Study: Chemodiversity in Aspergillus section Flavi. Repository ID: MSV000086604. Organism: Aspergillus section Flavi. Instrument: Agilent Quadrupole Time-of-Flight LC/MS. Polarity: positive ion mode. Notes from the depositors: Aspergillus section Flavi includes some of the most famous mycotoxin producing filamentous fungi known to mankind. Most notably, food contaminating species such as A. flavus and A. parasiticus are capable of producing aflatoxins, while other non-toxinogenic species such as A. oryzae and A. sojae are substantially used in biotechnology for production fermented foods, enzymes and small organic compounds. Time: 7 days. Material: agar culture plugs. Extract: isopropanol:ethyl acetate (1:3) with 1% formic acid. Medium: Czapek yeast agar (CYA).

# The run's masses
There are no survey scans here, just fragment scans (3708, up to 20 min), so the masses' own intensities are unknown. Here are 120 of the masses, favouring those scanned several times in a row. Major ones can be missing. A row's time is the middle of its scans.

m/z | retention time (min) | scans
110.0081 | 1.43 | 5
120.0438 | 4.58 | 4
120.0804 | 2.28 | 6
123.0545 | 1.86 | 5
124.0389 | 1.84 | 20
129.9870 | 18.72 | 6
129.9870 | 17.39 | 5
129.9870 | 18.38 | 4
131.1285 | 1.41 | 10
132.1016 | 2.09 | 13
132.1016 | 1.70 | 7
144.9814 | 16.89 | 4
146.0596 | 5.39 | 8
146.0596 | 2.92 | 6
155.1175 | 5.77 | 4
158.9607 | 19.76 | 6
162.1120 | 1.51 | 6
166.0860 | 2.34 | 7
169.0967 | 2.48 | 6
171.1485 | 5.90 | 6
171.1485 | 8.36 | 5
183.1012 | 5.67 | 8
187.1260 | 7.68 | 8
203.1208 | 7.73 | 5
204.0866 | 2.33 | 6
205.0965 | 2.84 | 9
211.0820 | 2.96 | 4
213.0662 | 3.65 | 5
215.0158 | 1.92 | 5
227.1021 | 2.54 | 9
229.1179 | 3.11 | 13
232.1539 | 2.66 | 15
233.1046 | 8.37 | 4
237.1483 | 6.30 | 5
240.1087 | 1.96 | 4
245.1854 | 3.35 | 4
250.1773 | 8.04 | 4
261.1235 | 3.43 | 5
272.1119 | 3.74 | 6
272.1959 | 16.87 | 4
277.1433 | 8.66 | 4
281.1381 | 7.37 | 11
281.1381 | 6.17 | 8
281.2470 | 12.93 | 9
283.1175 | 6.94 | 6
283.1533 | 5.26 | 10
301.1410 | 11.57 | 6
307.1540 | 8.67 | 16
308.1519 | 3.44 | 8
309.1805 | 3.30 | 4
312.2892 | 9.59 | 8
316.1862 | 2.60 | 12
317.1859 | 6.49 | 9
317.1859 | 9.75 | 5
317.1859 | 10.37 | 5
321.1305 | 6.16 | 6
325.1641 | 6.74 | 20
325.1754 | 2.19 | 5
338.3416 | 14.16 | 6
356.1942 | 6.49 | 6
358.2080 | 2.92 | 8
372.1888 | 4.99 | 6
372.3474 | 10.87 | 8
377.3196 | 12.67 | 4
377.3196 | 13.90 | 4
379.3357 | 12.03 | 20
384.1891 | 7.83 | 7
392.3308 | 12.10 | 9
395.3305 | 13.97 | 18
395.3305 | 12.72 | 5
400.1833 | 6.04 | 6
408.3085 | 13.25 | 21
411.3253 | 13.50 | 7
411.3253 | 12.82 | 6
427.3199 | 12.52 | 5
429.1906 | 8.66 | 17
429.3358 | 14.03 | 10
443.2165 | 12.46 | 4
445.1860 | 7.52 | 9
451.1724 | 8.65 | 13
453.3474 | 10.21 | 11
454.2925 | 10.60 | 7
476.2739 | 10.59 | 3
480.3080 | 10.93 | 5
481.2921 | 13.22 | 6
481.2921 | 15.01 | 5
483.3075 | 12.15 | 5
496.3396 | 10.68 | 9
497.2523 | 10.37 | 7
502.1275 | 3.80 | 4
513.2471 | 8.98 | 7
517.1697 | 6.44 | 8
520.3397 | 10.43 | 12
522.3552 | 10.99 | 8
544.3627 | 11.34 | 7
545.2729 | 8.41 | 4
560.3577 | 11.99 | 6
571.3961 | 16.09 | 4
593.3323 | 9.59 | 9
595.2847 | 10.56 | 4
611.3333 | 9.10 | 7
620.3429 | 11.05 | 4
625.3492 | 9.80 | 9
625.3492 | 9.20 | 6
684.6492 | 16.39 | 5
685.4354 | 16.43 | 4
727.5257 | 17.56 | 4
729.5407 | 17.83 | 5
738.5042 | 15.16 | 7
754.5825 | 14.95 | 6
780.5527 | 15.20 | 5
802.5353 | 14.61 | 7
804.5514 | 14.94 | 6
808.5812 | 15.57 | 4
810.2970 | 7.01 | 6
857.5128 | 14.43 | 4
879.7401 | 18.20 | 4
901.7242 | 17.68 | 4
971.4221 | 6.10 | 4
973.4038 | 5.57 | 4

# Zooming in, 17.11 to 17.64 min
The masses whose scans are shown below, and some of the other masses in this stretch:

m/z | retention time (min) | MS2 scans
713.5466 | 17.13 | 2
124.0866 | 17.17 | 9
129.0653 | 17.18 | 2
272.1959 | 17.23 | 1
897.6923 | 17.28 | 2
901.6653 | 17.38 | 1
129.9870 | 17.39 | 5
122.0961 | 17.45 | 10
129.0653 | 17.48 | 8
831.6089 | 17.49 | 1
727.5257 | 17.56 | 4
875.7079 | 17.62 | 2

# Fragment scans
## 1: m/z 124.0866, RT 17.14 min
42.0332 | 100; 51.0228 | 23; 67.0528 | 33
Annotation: C6H10N3+; most likely C6H9N3 as [M+H]+. No structure assigned.
Fragment ions: 42.0332: C2H4N+ (loss of C4H6N2); 51.0228: C4H3+ (loss of C2H7N3)
Possible structures for C6H9N3 [M+H]+ (probability): 4-cyclobutyl-4H-triazole, C1=NN=NC1C1CCC1: 12%; 4,7-dimethyl-2,3,4-triazabicyclo[3.2.0]hepta-2,6-diene, CC1=CC2C1N=NN2C: 7%; 4,5,6,7-tetrahydro-2H-benzotriazole, C1CCc2n[nH]nc2C1: 7%; 2-(azidomethyl)penta-1,4-diene, C=CCC(=C)CN=[N+]=[N-]: 3%; none of these: 71%

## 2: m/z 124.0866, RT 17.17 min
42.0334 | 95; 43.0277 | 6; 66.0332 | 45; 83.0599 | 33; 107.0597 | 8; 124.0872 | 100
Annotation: Composition C6H10N3+; not identified further.
Fragment ions: 42.0334: C2H4N+ (loss of C4H6N2); 66.0332: C4H4N+ (loss of C2H6N2); 83.0599: C4H7N2+ (loss of C2H3N); 107.0597: C6H7N2+ (loss of NH3); 124.0872: C6H10N3+ precursor

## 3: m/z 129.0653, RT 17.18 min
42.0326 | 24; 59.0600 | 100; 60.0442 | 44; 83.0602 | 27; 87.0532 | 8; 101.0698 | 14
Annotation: Composition C5H9N2O2+; not identified further.
Fragment ions: 59.0600: C2H7N2+ (loss of C3H2O2); 60.0442: C2H6NO+ (loss of C3H3NO); 83.0602: C4H7N2+ (loss of CH2O2); 101.0698: C4H9N2O+ (loss of CO)

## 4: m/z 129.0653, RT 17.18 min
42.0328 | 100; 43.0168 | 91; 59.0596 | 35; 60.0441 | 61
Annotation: Composition C5H9N2O2+; not identified further. This scan alone may not settle the call.
Fragment ions: 42.0328: C2H4N+ (loss of C3H5NO2); 43.0168: C2H3O+ (loss of C3H6N2O); 59.0596: C2H7N2+ (loss of C3H2O2); 60.0441: C2H6NO+ (loss of C3H3NO)

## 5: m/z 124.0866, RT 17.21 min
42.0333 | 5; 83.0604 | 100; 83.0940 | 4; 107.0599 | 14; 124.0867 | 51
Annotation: Composition C6H10N3+; not identified further.
Fragment ions: 42.0333: C2H4N+ (loss of C4H6N2); 83.0604: C4H7N2+ (loss of C2H3N); 107.0599: C6H7N2+ (loss of NH3); 124.0867: C6H10N3+ precursor

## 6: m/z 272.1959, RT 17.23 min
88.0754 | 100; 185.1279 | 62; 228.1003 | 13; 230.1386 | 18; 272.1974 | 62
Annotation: Ion formula probably C13H26N3O3+. This scan alone may not settle the call.
Fragment ions: 88.0754: C4H10NO+; 185.1279: C9H17N2O2+ (loss of C4H9NO); 272.1974: C13H26N3O3+ precursor

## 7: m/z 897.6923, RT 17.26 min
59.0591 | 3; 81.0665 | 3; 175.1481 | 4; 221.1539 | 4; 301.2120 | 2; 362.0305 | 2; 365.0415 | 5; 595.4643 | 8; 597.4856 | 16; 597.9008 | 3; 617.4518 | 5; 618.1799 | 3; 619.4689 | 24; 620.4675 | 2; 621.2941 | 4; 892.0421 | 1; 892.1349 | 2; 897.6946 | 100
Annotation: Ion formula probably C57H94NaO6+.
Fragment ions: 175.1481: C13H19+; 221.1539: C14H21O2+; 301.2120: C18H30NaO2+; 897.6946: C57H94NaO6+ precursor

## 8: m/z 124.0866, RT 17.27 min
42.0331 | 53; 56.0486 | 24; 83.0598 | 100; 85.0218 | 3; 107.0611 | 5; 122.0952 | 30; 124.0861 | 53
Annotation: Composition C6H10N3+; not identified further.
Fragment ions: 42.0331: C2H4N+ (loss of C4H6N2); 56.0486: C3H6N+ (loss of C3H4N2); 83.0598: C4H7N2+ (loss of C2H3N); 107.0611: C6H7N2+ (loss of NH3); 124.0861: C6H10N3+ precursor

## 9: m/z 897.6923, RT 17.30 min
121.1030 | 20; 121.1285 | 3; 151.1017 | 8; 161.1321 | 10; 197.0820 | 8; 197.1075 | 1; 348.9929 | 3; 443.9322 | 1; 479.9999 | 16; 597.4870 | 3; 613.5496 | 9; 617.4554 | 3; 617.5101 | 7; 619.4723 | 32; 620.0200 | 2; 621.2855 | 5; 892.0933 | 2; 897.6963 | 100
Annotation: Ion formula probably C57H94NaO6+.
Fragment ions: 161.1321: C12H17+; 613.5496: C39H74NaO3+; 619.4723: C41H63O4+; 897.6963: C57H94NaO6+ precursor

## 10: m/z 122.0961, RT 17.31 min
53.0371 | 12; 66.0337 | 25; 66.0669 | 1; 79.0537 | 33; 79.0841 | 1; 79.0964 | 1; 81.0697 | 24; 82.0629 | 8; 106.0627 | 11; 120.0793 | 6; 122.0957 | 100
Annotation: Composition C8H12N+; not identified further.
Fragment ions: 66.0337: C4H4N+ (loss of C4H8); 79.0537: C6H7+ (loss of C2H5N); 81.0697: C6H9+ (loss of C2H3N); 122.0957: C8H12N+ precursor

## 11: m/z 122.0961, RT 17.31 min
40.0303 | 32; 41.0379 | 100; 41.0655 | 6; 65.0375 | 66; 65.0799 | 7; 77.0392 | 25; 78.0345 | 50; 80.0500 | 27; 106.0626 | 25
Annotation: C8H12N+; most likely C8H11N as [M+H]+. No structure assigned.
Fragment ions: 41.0379: C3H5+ (loss of C5H7N); 65.0375: C5H5+ (loss of C3H7N); 77.0392: C6H5+ (loss of C2H7N); 78.0345: C5H4N+ (loss of C3H8); 80.0500: C5H6N+ (loss of C3H6)
Possible structures (probability): Propylpyridine, CCCc1ccccn1 as [M+H]+: 23%; 1-propylpyridin-1-ium, CCC[n+]1ccccc1 as [M]+: 8%; 3-propan-2-ylpyridine, CC(C)c1cccnc1 as [M+H]+: 3%; none of these: 66%

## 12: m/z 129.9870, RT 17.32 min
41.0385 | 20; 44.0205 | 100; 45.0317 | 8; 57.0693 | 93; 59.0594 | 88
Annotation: No formula scored well. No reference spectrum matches.

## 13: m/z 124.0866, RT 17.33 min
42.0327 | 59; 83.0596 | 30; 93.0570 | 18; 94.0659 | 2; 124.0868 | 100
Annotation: Composition C6H10N3+; not identified further. This scan alone may not settle the call.

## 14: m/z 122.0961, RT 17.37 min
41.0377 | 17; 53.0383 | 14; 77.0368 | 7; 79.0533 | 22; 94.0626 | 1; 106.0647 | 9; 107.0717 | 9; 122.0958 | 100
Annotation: Composition C8H12N+; not identified further. Likely class: Pyridines and derivatives.
Fragment ions: 41.0377: C3H5+ (loss of C5H7N); 53.0383: C4H5+ (loss of C4H7N); 79.0533: C6H7+ (loss of C2H5N); 106.0647: C7H8N+ (loss of CH4); 122.0958: C8H12N+ precursor

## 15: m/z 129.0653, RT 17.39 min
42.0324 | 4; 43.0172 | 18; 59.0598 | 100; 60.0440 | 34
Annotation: C5H9N2O2+; most likely C5H8N2O2 as [M+H]+. No structure assigned.
Fragment ions: 43.0172: C2H3O+ (loss of C3H6N2O); 59.0598: C2H7N2+ (loss of C3H2O2); 60.0440: C2H6NO+ (loss of C3H3NO)

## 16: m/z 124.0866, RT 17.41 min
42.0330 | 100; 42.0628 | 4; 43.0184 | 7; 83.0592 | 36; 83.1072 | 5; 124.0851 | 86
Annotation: Fragments with one fitting formula: 42.0330 C2H4N+. No formula scored well. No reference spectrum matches.

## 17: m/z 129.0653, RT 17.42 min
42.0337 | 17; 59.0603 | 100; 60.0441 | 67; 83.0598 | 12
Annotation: Composition C5H9N2O2+; not identified further.
Fragment ions: 42.0337: C2H4N+ (loss of C3H5NO2); 59.0603: C2H7N2+ (loss of C3H2O2); 60.0441: C2H6NO+ (loss of C3H3NO); 83.0598: C4H7N2+ (loss of CH2O2)

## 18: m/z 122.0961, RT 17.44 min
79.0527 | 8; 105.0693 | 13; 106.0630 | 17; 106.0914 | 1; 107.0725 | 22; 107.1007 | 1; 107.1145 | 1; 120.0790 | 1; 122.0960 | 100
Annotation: C8H12N+; most likely C8H11N as [M+H]+. No structure assigned. This scan alone may not settle the call.
Fragment ions: 105.0693: C8H9+ (loss of NH3); 107.0725: C7H9N+•; 122.0960: C8H12N+ precursor
Possible structures for C8H11N [M+H]+ (probability): 2,4,6-Trimethylpyridine, Cc1cc(C)nc(C)c1: 24%; N,N-Dimethylaniline, CN(C)c1ccccc1: 6%; 2,5-Xylidine, Cc1ccc(C)c(N)c1: 6%; none of these: 64%

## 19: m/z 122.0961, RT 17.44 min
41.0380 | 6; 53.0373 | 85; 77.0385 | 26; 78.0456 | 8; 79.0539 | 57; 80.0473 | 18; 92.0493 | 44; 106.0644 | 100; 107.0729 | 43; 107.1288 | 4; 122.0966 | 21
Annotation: Composition C8H12N+; not identified further. Likely class: Pyridines and derivatives.
Fragment ions: 41.0380: C3H5+ (loss of C5H7N); 77.0385: C6H5+ (loss of C2H7N); 79.0539: C6H7+ (loss of C2H5N); 92.0493: C6H6N+ (loss of C2H6); 106.0644: C7H8N+ (loss of CH4); 107.0729: C7H9N+•; 122.0966: C8H12N+ precursor

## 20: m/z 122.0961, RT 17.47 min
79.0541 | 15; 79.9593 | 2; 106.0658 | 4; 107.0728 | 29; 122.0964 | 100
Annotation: C8H12N+; most likely C8H11N as [M+H]+. No structure assigned.
Fragment ions: 79.0541: C6H7+ (loss of C2H5N); 106.0658: C7H8N+ (loss of CH4); 107.0728: C7H9N+•; 122.0964: C8H12N+ precursor
Possible structures for C8H11N [M+H]+ (probability): 2,4,6-Trimethylpyridine, Cc1cc(C)nc(C)c1: 26%; N,N-Dimethylaniline, CN(C)c1ccccc1: 6%; 2,5-Xylidine, Cc1ccc(C)c(N)c1: 6%; none of these: 62%

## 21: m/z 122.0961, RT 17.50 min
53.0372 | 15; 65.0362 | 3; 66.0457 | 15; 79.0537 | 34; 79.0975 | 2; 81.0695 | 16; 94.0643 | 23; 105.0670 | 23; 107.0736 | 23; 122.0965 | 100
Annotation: Composition C8H12N+; not identified further. Likely class: Benzene and substituted derivatives.
Fragment ions: 79.0537: C6H7+ (loss of C2H5N); 81.0695: C6H9+ (loss of C2H3N); 94.0643: C6H8N+ (loss of C2H4); 107.0736: C7H9N+•; 122.0965: C8H12N+ precursor

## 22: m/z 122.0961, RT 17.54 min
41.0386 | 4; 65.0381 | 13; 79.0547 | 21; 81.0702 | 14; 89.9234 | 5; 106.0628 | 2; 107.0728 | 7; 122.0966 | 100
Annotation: Composition C8H12N+; not identified further. Likely class: Pyridines and derivatives.
Fragment ions: 41.0386: C3H5+ (loss of C5H7N); 65.0381: C5H5+ (loss of C3H7N); 79.0547: C6H7+ (loss of C2H5N); 81.0702: C6H9+ (loss of C2H3N); 107.0728: C7H9N+•; 122.0966: C8H12N+ precursor

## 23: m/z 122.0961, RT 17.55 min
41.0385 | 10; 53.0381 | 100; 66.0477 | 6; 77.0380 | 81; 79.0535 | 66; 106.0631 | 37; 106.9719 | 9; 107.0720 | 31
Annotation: Composition C8H12N+; not identified further. Likely class: Pyridines and derivatives.
Fragment ions: 41.0385: C3H5+ (loss of C5H7N); 53.0381: C4H5+ (loss of C4H7N); 77.0380: C6H5+ (loss of C2H7N); 79.0535: C6H7+ (loss of C2H5N); 107.0720: C7H9N+•

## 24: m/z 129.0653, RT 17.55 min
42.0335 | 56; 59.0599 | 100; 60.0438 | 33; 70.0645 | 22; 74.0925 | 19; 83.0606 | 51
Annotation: Composition C5H9N2O2+; not identified further.
Fragment ions: 42.0335: C2H4N+ (loss of C3H5NO2); 59.0599: C2H7N2+ (loss of C3H2O2); 60.0438: C2H6NO+ (loss of C3H3NO); 70.0645: C4H8N+ (loss of CHNO2); 83.0606: C4H7N2+ (loss of CH2O2)

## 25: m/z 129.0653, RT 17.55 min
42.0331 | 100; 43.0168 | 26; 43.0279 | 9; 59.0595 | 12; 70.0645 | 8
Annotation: Ion formula probably C5H9N2O2+.
Fragment ions: 42.0331: C2H4N+ (loss of C3H5NO2); 43.0168: C2H3O+ (loss of C3H6N2O); 59.0595: C2H7N2+ (loss of C3H2O2); 70.0645: C4H8N+ (loss of CHNO2)
Possible structures (probability): CC(=O)NCC(N)C(=O)O as [M+H-H2O]+: 9%; N-(2-oxoazetidin-3-yl)acetamide, CC(=O)NC1CNC1=O as [M+H]+: 4%; none of these: 87%

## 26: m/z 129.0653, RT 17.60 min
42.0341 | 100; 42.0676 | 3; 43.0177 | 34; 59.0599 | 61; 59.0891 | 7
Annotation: Ion formula probably C5H9N2O2+.
Fragment ions: 42.0341: C2H4N+ (loss of C3H5NO2); 43.0177: C2H3O+ (loss of C3H6N2O); 59.0599: C2H7N2+ (loss of C3H2O2)
Possible structures (probability): CC(=O)NCC(N)C(=O)O as [M+H-H2O]+: 9%; N-(2-oxoazetidin-3-yl)acetamide, CC(=O)NC1CNC1=O as [M+H]+: 4%; none of these: 87%

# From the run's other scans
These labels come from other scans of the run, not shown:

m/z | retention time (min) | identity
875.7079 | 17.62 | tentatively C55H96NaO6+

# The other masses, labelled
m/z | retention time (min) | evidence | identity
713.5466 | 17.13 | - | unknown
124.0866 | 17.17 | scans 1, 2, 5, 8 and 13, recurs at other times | probably C6H9N3 [M+H]+ (perhaps background, or a peak's tail)
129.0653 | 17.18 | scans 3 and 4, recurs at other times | C5H9N2O2+ (perhaps background, or a peak's tail)
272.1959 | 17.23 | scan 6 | tentatively C13H26N3O3+
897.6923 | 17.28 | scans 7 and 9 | tentatively C57H94NaO6+
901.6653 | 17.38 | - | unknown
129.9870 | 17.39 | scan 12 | unknown
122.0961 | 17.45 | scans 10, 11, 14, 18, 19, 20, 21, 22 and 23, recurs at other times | probably C8H11N [M+H]+ (perhaps background, or a peak's tail)
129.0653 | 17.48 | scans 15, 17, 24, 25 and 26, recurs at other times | probably C5H8N2O2 [M+H]+ (perhaps background, or a peak's tail)
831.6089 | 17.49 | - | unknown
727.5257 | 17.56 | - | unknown